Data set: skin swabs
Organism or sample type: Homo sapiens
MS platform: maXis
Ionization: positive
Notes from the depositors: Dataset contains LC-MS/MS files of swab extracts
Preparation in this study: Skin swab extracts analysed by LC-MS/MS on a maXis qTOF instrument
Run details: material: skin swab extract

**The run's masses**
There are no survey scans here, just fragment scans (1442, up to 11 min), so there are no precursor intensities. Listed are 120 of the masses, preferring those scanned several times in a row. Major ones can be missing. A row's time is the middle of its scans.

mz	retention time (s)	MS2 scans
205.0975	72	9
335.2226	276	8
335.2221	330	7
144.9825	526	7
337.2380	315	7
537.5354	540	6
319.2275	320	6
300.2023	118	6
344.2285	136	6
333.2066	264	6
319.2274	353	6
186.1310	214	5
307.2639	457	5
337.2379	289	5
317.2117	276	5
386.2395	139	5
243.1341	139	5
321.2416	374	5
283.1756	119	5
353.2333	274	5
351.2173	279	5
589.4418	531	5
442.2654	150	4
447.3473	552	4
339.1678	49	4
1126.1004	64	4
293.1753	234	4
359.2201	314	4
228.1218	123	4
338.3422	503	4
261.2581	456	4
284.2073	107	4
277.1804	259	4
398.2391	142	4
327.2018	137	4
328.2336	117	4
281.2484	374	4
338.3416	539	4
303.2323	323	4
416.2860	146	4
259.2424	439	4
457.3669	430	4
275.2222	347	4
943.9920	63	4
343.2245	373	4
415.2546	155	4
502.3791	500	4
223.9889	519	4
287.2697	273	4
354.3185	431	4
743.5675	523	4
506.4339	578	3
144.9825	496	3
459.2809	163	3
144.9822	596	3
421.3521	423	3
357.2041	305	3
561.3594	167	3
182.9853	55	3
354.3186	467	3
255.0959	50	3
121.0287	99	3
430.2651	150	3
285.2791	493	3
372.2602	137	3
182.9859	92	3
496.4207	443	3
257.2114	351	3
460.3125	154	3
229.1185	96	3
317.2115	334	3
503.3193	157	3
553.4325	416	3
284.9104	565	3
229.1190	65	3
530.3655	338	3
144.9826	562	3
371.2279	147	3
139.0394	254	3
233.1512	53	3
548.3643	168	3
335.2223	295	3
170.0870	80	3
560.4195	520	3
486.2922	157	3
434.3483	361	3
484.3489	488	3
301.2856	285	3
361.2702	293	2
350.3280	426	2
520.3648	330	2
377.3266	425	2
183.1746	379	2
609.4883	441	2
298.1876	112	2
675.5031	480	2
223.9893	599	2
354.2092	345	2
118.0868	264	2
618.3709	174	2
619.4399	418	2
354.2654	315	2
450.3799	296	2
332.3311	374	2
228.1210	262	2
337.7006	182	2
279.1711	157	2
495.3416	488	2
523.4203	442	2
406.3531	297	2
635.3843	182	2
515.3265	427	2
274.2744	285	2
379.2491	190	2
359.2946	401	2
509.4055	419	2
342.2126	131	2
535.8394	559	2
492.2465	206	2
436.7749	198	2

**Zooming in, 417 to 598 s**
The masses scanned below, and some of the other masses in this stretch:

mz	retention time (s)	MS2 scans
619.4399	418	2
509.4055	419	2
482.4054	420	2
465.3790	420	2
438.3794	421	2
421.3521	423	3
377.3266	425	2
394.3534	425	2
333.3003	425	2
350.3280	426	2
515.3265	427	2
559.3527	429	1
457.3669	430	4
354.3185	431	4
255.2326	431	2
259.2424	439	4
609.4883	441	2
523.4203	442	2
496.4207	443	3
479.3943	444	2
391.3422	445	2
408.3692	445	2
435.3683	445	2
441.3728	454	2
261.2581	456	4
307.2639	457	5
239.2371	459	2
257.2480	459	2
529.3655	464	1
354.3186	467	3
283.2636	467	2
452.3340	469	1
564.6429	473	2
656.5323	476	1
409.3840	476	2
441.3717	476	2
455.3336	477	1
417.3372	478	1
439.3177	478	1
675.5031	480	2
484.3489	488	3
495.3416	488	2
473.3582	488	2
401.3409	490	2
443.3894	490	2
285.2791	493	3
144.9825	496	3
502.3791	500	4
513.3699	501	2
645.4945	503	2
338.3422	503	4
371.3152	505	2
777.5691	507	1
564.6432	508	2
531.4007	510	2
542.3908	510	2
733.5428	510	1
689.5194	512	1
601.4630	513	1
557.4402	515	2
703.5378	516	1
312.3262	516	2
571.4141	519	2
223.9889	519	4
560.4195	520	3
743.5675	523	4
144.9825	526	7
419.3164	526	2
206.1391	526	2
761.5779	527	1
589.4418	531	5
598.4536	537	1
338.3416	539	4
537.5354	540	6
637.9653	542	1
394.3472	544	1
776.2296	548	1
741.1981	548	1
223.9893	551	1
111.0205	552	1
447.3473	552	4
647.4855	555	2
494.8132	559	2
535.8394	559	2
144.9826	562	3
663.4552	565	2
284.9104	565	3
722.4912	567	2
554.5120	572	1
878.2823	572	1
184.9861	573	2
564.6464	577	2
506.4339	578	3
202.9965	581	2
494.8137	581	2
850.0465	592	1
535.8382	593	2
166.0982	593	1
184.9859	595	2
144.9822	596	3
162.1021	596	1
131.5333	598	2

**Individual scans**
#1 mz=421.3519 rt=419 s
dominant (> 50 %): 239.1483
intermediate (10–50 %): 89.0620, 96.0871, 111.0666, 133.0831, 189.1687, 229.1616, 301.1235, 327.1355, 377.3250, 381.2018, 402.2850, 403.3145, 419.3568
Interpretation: Ion formula C23H49O6+; adduct and structure open. A better scan would help confirm this.

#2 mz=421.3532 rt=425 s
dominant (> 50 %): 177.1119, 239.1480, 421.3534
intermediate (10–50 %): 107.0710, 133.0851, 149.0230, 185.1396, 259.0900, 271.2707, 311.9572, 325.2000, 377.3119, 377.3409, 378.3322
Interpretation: Best ion formula, uncertain: C23H49O6+. A better scan would help confirm this.

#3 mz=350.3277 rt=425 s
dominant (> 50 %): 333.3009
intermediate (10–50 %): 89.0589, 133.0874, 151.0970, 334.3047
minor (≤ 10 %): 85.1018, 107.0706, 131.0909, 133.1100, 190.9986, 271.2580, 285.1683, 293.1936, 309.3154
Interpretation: C19H44NO4+; most likely C19H40O4 as [M+NH4]+. No structure assigned. Confidence 0.96. Likely class: Organooxygen compounds.
Peak assignments: 85.1018 C6H13+; 107.0706 C4H11O3+; 151.0970 C6H15O4+; 333.3009 C19H41O4+
Possible structures for C19H40O4 [M+NH4]+ (probability): 2-[2-(2-tridecoxyethoxy)ethoxy]ethanol, CCCCCCCCCCCCCOCCOCCOCCO, p=0.50; 2-[2-[2-(11-methyldodecoxy)ethoxy]ethoxy]ethanol, CC(C)CCCCCCCCCCOCCOCCOCCO, p=0.08; not listed, p=0.42

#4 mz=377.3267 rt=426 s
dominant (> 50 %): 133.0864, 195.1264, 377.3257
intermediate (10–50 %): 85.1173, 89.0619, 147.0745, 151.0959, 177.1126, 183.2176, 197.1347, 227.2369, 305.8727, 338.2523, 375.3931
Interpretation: C21H45O5+; most likely C21H44O5 as [M+H]+. No structure assigned. Much of the strong signal is not assigned to this ion.

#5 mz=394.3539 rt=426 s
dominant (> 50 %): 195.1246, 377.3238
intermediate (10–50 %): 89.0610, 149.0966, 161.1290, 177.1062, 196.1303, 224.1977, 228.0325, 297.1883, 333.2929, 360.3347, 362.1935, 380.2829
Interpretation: Elutes with scan 4, and the two masses fit one molecule, C21H44O5, as [M+H]+ there and [M+NH4]+ here. So this ion is probably C21H48NO5+.

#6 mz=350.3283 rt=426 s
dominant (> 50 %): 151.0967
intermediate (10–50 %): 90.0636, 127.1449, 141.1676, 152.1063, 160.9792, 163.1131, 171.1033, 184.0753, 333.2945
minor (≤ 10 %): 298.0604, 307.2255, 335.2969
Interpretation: Ion formula C19H44NO4+; adduct and structure open. A better scan would help confirm this.

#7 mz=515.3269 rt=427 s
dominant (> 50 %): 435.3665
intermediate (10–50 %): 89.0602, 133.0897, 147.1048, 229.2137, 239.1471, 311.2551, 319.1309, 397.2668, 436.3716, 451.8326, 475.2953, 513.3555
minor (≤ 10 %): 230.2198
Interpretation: Ion formula C24H51O9S+; adduct and structure open. A better scan would help confirm this.

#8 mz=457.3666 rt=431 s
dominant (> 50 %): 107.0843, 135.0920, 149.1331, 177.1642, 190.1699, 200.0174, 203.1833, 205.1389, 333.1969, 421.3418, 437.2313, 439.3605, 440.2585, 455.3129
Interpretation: Ion formula C30H49O3+; adduct and structure open. Much of the strong signal is not assigned to this ion.

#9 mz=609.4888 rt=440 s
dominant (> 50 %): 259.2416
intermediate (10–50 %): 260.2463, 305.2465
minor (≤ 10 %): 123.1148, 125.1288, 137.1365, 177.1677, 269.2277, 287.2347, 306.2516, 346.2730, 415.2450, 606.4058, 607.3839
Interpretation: Ion formula C40H65O4+; adduct and structure open. A better scan would help confirm this. Confidence 0.92.
Peak assignments: 259.2416 C19H31+; 269.2277 C20H29+; 287.2347 C20H31O+; 305.2465 C20H33O2+

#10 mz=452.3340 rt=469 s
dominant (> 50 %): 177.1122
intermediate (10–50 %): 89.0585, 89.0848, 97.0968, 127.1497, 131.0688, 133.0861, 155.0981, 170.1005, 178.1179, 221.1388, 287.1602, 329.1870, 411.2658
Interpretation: By mass alone: 127.1497 C9H19+, 89.0585 C4H9O2+. Possible markers: 89.0585 (polyethylene glycol unit). No formula scored well. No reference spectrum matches.

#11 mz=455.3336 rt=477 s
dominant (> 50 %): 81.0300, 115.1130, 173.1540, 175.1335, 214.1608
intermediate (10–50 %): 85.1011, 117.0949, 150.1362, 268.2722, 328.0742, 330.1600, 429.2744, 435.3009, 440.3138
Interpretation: By mass alone: 85.1011 C6H13+. No formula scored well. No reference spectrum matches.

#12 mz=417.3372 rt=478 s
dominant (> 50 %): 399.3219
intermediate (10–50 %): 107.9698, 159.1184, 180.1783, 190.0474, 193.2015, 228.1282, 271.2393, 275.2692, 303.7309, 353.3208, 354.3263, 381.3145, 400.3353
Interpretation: Best ion formula, uncertain: C27H45O3+. Confidence 0.84.
Peak assignments: 159.1184 C12H15+; 271.2393 C20H31+; 353.3208 C26H41+; 381.3145 C27H41O+; 399.3219 C27H43O2+
Possible structures for C27H44O3 [M+H]+ (probability): 5alpha,8alpha-epidioxycholest-6-en-3beta-ol, CC(C)CCCC(C)C1CCC2C1(C)CCC1C23C=CC2(CC(O)CCC12C)OO3, p=0.10; not listed, p=0.90

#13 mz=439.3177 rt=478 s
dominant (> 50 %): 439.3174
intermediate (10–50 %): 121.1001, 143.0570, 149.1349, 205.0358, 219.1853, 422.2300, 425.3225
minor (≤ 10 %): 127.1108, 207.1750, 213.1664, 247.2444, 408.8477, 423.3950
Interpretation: Best ion formula, uncertain: C27H44NaO3+. This ion alone may not settle the call.

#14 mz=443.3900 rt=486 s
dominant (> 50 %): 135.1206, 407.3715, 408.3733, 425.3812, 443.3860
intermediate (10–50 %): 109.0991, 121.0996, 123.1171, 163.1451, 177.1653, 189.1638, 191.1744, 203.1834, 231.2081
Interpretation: Ion formula C30H51O2+; adduct and structure open. Confidence 0.96.
Peak assignments: 121.0996 C9H13+; 123.1171 C9H15+; 177.1653 C13H21+; 189.1638 C14H21+; 231.2081 C17H27+; 407.3715 C30H47+; 425.3812 C30H49O+; 443.3860 C30H51O2+ (precursor)

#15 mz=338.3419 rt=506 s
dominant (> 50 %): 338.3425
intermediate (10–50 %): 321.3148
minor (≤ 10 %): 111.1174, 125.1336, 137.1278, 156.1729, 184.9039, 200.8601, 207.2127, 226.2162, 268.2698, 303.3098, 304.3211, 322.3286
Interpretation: Best ion formula, uncertain: C22H44NO+.

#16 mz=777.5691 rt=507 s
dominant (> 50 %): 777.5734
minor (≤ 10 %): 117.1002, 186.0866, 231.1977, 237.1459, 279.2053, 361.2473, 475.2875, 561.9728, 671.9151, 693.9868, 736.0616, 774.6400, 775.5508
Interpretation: Ion formula C40H82NaO12+; adduct and structure open. This ion alone may not settle the call.

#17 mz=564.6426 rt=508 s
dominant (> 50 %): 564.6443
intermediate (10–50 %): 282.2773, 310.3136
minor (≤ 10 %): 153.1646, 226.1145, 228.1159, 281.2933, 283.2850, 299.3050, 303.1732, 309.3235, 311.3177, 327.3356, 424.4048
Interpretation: Best ion formula, uncertain: C39H82N+. A better scan would help confirm this.

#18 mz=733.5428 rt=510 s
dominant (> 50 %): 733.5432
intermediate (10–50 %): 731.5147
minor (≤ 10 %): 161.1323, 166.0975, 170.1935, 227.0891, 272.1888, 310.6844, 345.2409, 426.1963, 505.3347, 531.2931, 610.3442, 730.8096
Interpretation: Best ion formula, uncertain: C38H78NaO11+. This ion alone may not settle the call.

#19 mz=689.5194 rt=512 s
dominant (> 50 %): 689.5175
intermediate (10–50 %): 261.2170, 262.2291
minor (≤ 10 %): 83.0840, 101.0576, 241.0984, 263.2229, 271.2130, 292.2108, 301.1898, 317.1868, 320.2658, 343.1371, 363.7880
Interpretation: C36H74NaO10+; most likely C36H74O10 as [M+Na]+. No structure assigned. This ion alone may not settle the call. Confidence 0.74.
Peak assignments: 83.0840 C6H11+; 263.2229 C14H31O4+; 689.5175 C36H74NaO10+ (precursor)

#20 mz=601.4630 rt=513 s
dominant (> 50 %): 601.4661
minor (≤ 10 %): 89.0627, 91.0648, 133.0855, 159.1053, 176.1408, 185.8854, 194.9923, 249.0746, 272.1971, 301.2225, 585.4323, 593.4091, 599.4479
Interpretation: Ion formula C32H66NaO8+; adduct and structure open. This ion alone may not settle the call.

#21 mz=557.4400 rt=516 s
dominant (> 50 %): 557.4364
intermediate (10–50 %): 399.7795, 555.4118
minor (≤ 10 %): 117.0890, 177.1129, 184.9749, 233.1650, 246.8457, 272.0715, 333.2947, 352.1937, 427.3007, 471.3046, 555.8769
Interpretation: Ion formula C30H62NaO7+; adduct and structure open. This ion alone may not settle the call.

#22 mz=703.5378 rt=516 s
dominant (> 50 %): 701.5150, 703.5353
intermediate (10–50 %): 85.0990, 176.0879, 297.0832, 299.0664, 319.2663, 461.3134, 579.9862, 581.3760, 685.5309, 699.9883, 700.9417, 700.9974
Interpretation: Precursor loses H2O to 685.5309. No formula scored well. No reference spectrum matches.

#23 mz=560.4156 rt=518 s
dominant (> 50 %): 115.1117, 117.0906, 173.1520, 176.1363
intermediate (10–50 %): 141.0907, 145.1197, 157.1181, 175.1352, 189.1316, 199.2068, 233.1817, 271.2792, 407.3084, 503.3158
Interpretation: No formula scored well. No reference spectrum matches.

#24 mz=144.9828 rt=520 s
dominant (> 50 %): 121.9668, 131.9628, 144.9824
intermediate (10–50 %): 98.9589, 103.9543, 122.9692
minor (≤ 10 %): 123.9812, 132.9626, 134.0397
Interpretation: Probably not a sample metabolite as such: iron adduct ion, FeC3H7NO2+. A better scan would help confirm this. Confidence 0.93.

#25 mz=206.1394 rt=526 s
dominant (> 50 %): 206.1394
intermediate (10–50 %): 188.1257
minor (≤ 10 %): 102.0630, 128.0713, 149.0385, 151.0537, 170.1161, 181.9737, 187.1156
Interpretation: Best ion formula, uncertain: C9H20NO4+.

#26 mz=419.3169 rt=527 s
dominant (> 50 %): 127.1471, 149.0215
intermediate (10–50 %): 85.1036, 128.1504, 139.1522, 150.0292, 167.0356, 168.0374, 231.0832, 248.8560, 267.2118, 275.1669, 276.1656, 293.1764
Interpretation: C26H43O4+; most likely C26H42O4 as [M+H]+. No structure assigned. Confidence 0.81. Likely class: Benzene and substituted derivatives. A better scan would help confirm this.
Peak assignments: 127.1471 C9H19+; 149.0215 C8H5O3+; 167.0356 C8H7O4+; 275.1669 C17H23O3+; 293.1764 C17H25O4+
Possible structures for C26H42O4 [M+H]+ (probability): Diisononyl phthalate, CC(C)CCCCCCOC(=O)c1ccccc1C(=O)OCCCCCCC(C)C, p=0.17; Octyl decyl phthalate, CCCCCCCCCCOC(=O)c1ccccc1C(=O)OCCCCCCCC, p=0.03; bis(3,4,4-trimethylhexyl) benzene-1,2-dicarboxylate, CCC(C)(C)C(C)CCOC(=O)c1ccccc1C(=O)OCCC(C)C(C)(C)CC, p=0.03; bis(4,5,5-trimethylhexyl) benzene-1,2-dicarboxylate, CC(CCCOC(=O)c1ccccc1C(=O)OCCCC(C)C(C)(C)C)C(C)(C)C, p=0.03; not listed, p=0.74

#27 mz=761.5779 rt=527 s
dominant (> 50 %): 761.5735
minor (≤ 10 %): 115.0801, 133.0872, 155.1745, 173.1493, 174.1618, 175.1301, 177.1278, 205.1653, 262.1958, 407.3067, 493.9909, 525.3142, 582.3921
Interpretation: Best ion formula, uncertain: C42H83NO8P+. What was isolated is the M+1 isotope of that ion.

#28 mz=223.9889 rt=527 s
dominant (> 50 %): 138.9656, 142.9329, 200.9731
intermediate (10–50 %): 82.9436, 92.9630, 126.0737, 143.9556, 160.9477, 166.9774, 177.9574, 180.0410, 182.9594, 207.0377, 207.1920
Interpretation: Reads as inorganic or metal-containing ion. A better scan would help confirm this. Confidence 0.74.

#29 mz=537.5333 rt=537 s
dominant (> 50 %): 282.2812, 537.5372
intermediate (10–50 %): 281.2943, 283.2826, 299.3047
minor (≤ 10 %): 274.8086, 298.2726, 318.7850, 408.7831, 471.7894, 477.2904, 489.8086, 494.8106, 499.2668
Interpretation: Best ion formula, uncertain: C34H69N2O2+. Confidence 0.51.
Peak assignments: 281.2943 C18H37N2+; 282.2812 C18H36NO+; 298.2726 C18H36NO2+; 299.3047 C18H39N2O+; 537.5372 C34H69N2O2+ (precursor)
Possible structures for C34H68N2O2 [M+H]+ (probability): N-[2-(hexadecanoylamino)ethyl]hexadecanamide, CCCCCCCCCCCCCCCC(=O)NCCNC(=O)CCCCCCCCCCCCCCC, p=0.29; not listed, p=0.71

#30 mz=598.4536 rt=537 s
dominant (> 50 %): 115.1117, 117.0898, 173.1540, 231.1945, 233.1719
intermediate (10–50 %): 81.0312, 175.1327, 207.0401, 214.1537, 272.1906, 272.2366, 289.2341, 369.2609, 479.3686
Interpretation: C30H64NO10+; most likely C30H60O10 as [M+NH4]+. No structure assigned. Confidence 0.72.
Peak assignments: 115.1117 C7H15O+; 117.0898 C6H13O2+; 173.1540 C10H21O2+; 175.1327 C9H19O3+; 231.1945 C13H27O3+; 233.1719 C12H25O4+; 272.2366 C19H30N+; 289.2341 C16H33O4+; 479.3686 C29H51O5+

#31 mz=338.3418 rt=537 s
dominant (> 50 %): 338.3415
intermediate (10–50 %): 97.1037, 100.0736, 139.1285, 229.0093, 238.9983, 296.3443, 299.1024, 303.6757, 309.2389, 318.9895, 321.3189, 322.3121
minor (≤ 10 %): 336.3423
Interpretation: Best ion formula, uncertain: C22H44NO+. A better scan would help confirm this.

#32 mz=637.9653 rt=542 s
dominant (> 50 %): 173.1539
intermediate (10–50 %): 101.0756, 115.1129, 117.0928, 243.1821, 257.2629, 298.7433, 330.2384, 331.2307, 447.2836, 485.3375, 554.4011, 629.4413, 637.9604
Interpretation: By mass alone: 117.0928 C6H13O2+. No formula scored well. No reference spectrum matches.

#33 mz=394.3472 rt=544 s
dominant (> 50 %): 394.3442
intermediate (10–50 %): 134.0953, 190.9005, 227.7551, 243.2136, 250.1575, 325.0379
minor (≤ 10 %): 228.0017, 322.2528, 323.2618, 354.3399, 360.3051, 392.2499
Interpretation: Best ion formula, uncertain: C28H44N+.

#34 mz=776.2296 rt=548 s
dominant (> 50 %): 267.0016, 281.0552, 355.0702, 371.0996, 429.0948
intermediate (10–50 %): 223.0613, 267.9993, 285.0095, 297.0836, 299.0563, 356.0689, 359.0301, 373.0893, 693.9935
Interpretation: Reads as siloxane background ion. A better scan would help confirm this. Confidence 0.81.

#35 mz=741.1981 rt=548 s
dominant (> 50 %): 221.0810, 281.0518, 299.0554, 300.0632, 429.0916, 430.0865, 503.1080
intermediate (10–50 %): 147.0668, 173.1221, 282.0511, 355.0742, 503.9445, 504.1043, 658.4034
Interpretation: Reads as siloxane background ion. A better scan would help confirm this. Confidence 0.88.

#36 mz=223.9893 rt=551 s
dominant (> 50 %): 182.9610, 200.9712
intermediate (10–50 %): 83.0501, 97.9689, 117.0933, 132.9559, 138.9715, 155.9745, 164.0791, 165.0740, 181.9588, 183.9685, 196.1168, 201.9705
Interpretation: Reads as inorganic or metal-containing ion. A better scan would help confirm this. Confidence 0.76.

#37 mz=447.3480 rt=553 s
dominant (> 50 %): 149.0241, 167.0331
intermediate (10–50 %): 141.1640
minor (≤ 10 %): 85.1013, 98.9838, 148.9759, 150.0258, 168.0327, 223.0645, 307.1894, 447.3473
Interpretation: C28H47O4+; most likely C28H46O4 as [M+H]+. No structure assigned. Confidence 0.91. Likely class: Benzene and substituted derivatives.
Peak assignments: 85.1013 C6H13+; 141.1640 C10H21+; 149.0241 C8H5O3+; 167.0331 C8H7O4+; 307.1894 C18H27O4+; 447.3473 C28H47O4+ (precursor)
Possible structures for C28H46O4 [M+H]+ (probability): bis(3-ethyl-2-methylheptan-2-yl) benzene-1,2-dicarboxylate, CCCCC(CC)C(C)(C)OC(=O)c1ccccc1C(=O)OC(C)(C)C(CC)CCCC, p=0.07; bis(2-propylheptyl) benzene-1,2-dicarboxylate, CCCCCC(CCC)COC(=O)c1ccccc1C(=O)OCC(CCC)CCCCC, p=0.06; CC(CCC(=O)OC(C)(C)C)C1CCC2C3C(O)CC4CC(=O)CCC4(C)C3CCC12C, p=0.05; not listed, p=0.82

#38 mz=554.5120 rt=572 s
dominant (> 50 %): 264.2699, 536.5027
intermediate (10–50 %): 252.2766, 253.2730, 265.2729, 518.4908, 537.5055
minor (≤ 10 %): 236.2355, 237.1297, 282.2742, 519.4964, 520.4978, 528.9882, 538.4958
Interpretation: C34H68NO4+; most likely C34H67NO4 as [M+H]+. No structure assigned. Confidence 0.93. Likely class: Organooxygen compounds.
Peak assignments: 236.2355 C16H30N+; 264.2699 C18H34N+; 518.4908 C34H64NO2+; 536.5027 C34H66NO3+

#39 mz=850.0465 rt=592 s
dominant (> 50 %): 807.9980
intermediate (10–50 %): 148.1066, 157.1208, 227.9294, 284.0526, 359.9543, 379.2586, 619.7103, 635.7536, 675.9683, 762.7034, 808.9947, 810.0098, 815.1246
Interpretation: Precursor loses C3H6 to 807.9980. By mass alone: 148.1066 C5H14N3O2+. No formula scored well. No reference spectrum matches.

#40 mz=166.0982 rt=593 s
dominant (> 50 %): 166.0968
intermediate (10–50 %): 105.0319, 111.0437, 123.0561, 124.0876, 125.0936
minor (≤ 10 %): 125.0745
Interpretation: C8H12N3O+; most likely C8H11N3O as [M+H]+. No structure assigned. Confidence 0.94. Likely class: Organonitrogen compounds.
Peak assignments: 123.0561 C6H7N2O+; 124.0876 C6H10N3+; 166.0968 C8H12N3O+ (precursor)
Possible structures for C8H11N3O [M+H]+ (probability): N-(4,6-dimethylpyrimidin-2-yl)acetamide, CC(=O)Nc1nc(C)cc(C)n1, p=0.05; N-(2,5-dimethylpyrimidin-4-yl)acetamide, CC(=O)Nc1nc(C)ncc1C (in silico), p=0.05; not listed, p=0.90

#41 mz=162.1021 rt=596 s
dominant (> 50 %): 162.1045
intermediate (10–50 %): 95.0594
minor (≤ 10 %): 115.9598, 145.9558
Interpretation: Best ion formula, uncertain: C9H12N3+.

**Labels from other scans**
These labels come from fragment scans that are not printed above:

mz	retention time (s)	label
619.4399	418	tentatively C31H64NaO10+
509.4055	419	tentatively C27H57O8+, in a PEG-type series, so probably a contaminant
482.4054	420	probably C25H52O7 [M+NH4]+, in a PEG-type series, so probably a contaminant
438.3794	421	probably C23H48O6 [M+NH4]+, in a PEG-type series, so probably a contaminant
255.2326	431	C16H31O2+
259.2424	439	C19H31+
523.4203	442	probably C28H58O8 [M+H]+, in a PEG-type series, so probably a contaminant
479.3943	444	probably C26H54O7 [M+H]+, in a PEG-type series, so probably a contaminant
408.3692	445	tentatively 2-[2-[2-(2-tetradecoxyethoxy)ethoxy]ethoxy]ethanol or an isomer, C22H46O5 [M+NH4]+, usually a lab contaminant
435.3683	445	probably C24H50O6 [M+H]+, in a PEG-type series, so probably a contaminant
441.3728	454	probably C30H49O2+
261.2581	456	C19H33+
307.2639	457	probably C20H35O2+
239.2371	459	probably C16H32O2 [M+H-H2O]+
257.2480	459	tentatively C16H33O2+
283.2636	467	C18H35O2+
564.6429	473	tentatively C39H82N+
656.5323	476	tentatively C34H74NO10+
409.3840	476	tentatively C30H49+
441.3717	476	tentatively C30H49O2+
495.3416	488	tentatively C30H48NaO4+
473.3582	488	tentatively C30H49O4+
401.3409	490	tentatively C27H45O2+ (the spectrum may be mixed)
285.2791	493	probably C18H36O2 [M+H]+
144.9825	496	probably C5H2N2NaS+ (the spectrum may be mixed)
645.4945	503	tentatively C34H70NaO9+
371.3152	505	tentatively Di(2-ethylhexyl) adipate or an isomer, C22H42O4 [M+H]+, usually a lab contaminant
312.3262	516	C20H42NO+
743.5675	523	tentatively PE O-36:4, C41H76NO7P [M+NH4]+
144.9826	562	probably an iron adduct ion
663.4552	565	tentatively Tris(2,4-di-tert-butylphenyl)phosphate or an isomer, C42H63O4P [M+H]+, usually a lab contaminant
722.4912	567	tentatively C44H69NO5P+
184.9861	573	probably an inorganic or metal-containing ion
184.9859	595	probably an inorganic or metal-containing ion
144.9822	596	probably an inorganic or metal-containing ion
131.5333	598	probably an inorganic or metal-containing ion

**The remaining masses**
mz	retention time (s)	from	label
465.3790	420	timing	probably [M+H]+ of the molecule that gives 482.4054 (C25H52O7), in a PEG-type series, so probably a contaminant
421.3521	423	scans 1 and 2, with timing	probably [M+H]+ of the molecule that gives 438.3794 (C23H48O6), in a PEG-type series, so probably a contaminant
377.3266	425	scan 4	probably C21H44O5 [M+H]+ (the spectrum may be mixed), in a PEG-type series, so probably a contaminant
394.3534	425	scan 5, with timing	probably [M+NH4]+ of the molecule that gives 377.3266 (C21H44O5), in a PEG-type series, so probably a contaminant
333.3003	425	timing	probably [M+H]+ of the molecule that gives 350.3280 (C19H40O4), in a PEG-type series, so probably a contaminant
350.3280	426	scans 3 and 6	probably C19H40O4 [M+NH4]+, in a PEG-type series, so probably a contaminant
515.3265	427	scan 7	probably C24H51O9S+
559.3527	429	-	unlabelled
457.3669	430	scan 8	probably C30H49O3+ (the spectrum may be mixed)
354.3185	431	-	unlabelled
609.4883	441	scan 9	probably C40H65O4+
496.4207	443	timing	probably [M+NH4]+ of the molecule that gives 479.3943 (C26H54O7), in a PEG-type series, so probably a contaminant
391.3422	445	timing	probably [M+H]+ of the molecule that gives 408.3692 (C22H46O5), usually a lab contaminant
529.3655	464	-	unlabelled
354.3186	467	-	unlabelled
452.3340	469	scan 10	unlabelled
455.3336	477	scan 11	unlabelled
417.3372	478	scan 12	tentatively C27H45O3+
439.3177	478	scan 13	tentatively C27H44NaO3+
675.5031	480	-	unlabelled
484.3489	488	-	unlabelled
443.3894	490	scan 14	C30H51O2+
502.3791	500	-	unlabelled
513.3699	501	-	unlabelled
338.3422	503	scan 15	tentatively C22H44NO+
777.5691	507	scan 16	probably C40H82NaO12+
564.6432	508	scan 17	tentatively C39H82N+
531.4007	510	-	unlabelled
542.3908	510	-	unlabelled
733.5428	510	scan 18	tentatively C38H78NaO11+
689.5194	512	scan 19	probably C36H74O10 [M+Na]+
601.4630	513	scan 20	probably C32H66NaO8+
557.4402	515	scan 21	probably C30H62NaO7+
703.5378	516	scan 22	unlabelled
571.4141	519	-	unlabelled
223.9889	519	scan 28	probably an inorganic or metal-containing ion
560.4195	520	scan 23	unlabelled
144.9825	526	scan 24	probably an iron adduct ion
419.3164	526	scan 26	probably C26H42O4 [M+H]+
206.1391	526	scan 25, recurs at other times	tentatively C9H20NO4+ (perhaps background, or a peak's tail)
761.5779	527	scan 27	perhaps an isotope peak of C42H83NO8P+
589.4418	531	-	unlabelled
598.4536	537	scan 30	probably C30H60O10 [M+NH4]+
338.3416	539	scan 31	tentatively C22H44NO+
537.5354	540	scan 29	tentatively C34H69N2O2+
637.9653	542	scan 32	unlabelled
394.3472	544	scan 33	tentatively C28H44N+
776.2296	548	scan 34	probably a siloxane background ion
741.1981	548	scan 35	probably a siloxane background ion
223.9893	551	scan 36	probably an inorganic or metal-containing ion
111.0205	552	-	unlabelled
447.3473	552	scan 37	probably C28H46O4 [M+H]+
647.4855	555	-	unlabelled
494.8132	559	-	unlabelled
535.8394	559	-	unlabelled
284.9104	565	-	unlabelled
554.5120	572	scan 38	probably C34H67NO4 [M+H]+
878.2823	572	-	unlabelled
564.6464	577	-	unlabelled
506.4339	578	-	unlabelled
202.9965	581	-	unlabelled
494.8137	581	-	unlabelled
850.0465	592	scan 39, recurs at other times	unlabelled (perhaps background, or a peak's tail)
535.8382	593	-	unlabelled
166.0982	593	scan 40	probably C8H11N3O [M+H]+
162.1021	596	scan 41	tentatively C9H12N3+

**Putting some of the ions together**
- At 420 s, 2 masses probably come from one molecule, C25H52O7, in a PEG-type series, so probably a contaminant: 482.4054 [M+NH4]+ and 465.3790 [M+H]+.
- At 421 s, 2 masses probably come from one molecule, C23H48O6, in a PEG-type series, so probably a contaminant: 438.3794 [M+NH4]+ and 421.3521 [M+H]+.
- At 425 s, 2 masses probably come from one molecule, C21H44O5, in a PEG-type series, so probably a contaminant: 377.3266 [M+H]+ and 394.3534 [M+NH4]+.
- At 426 s, 2 masses probably come from one molecule, C19H40O4, in a PEG-type series, so probably a contaminant: 350.3280 [M+NH4]+ and 333.3003 [M+H]+.
- At 444 s, 2 masses probably come from one molecule, C26H54O7, in a PEG-type series, so probably a contaminant: 479.3943 [M+H]+ and 496.4207 [M+NH4]+.
- At 445 s, 2 masses probably come from one molecule, tentatively 2-[2-[2-(2-tetradecoxyethoxy)ethoxy]ethoxy]ethanol or an isomer (C22H46O5), usually a lab contaminant: 408.3692 [M+NH4]+ and 391.3422 [M+H]+.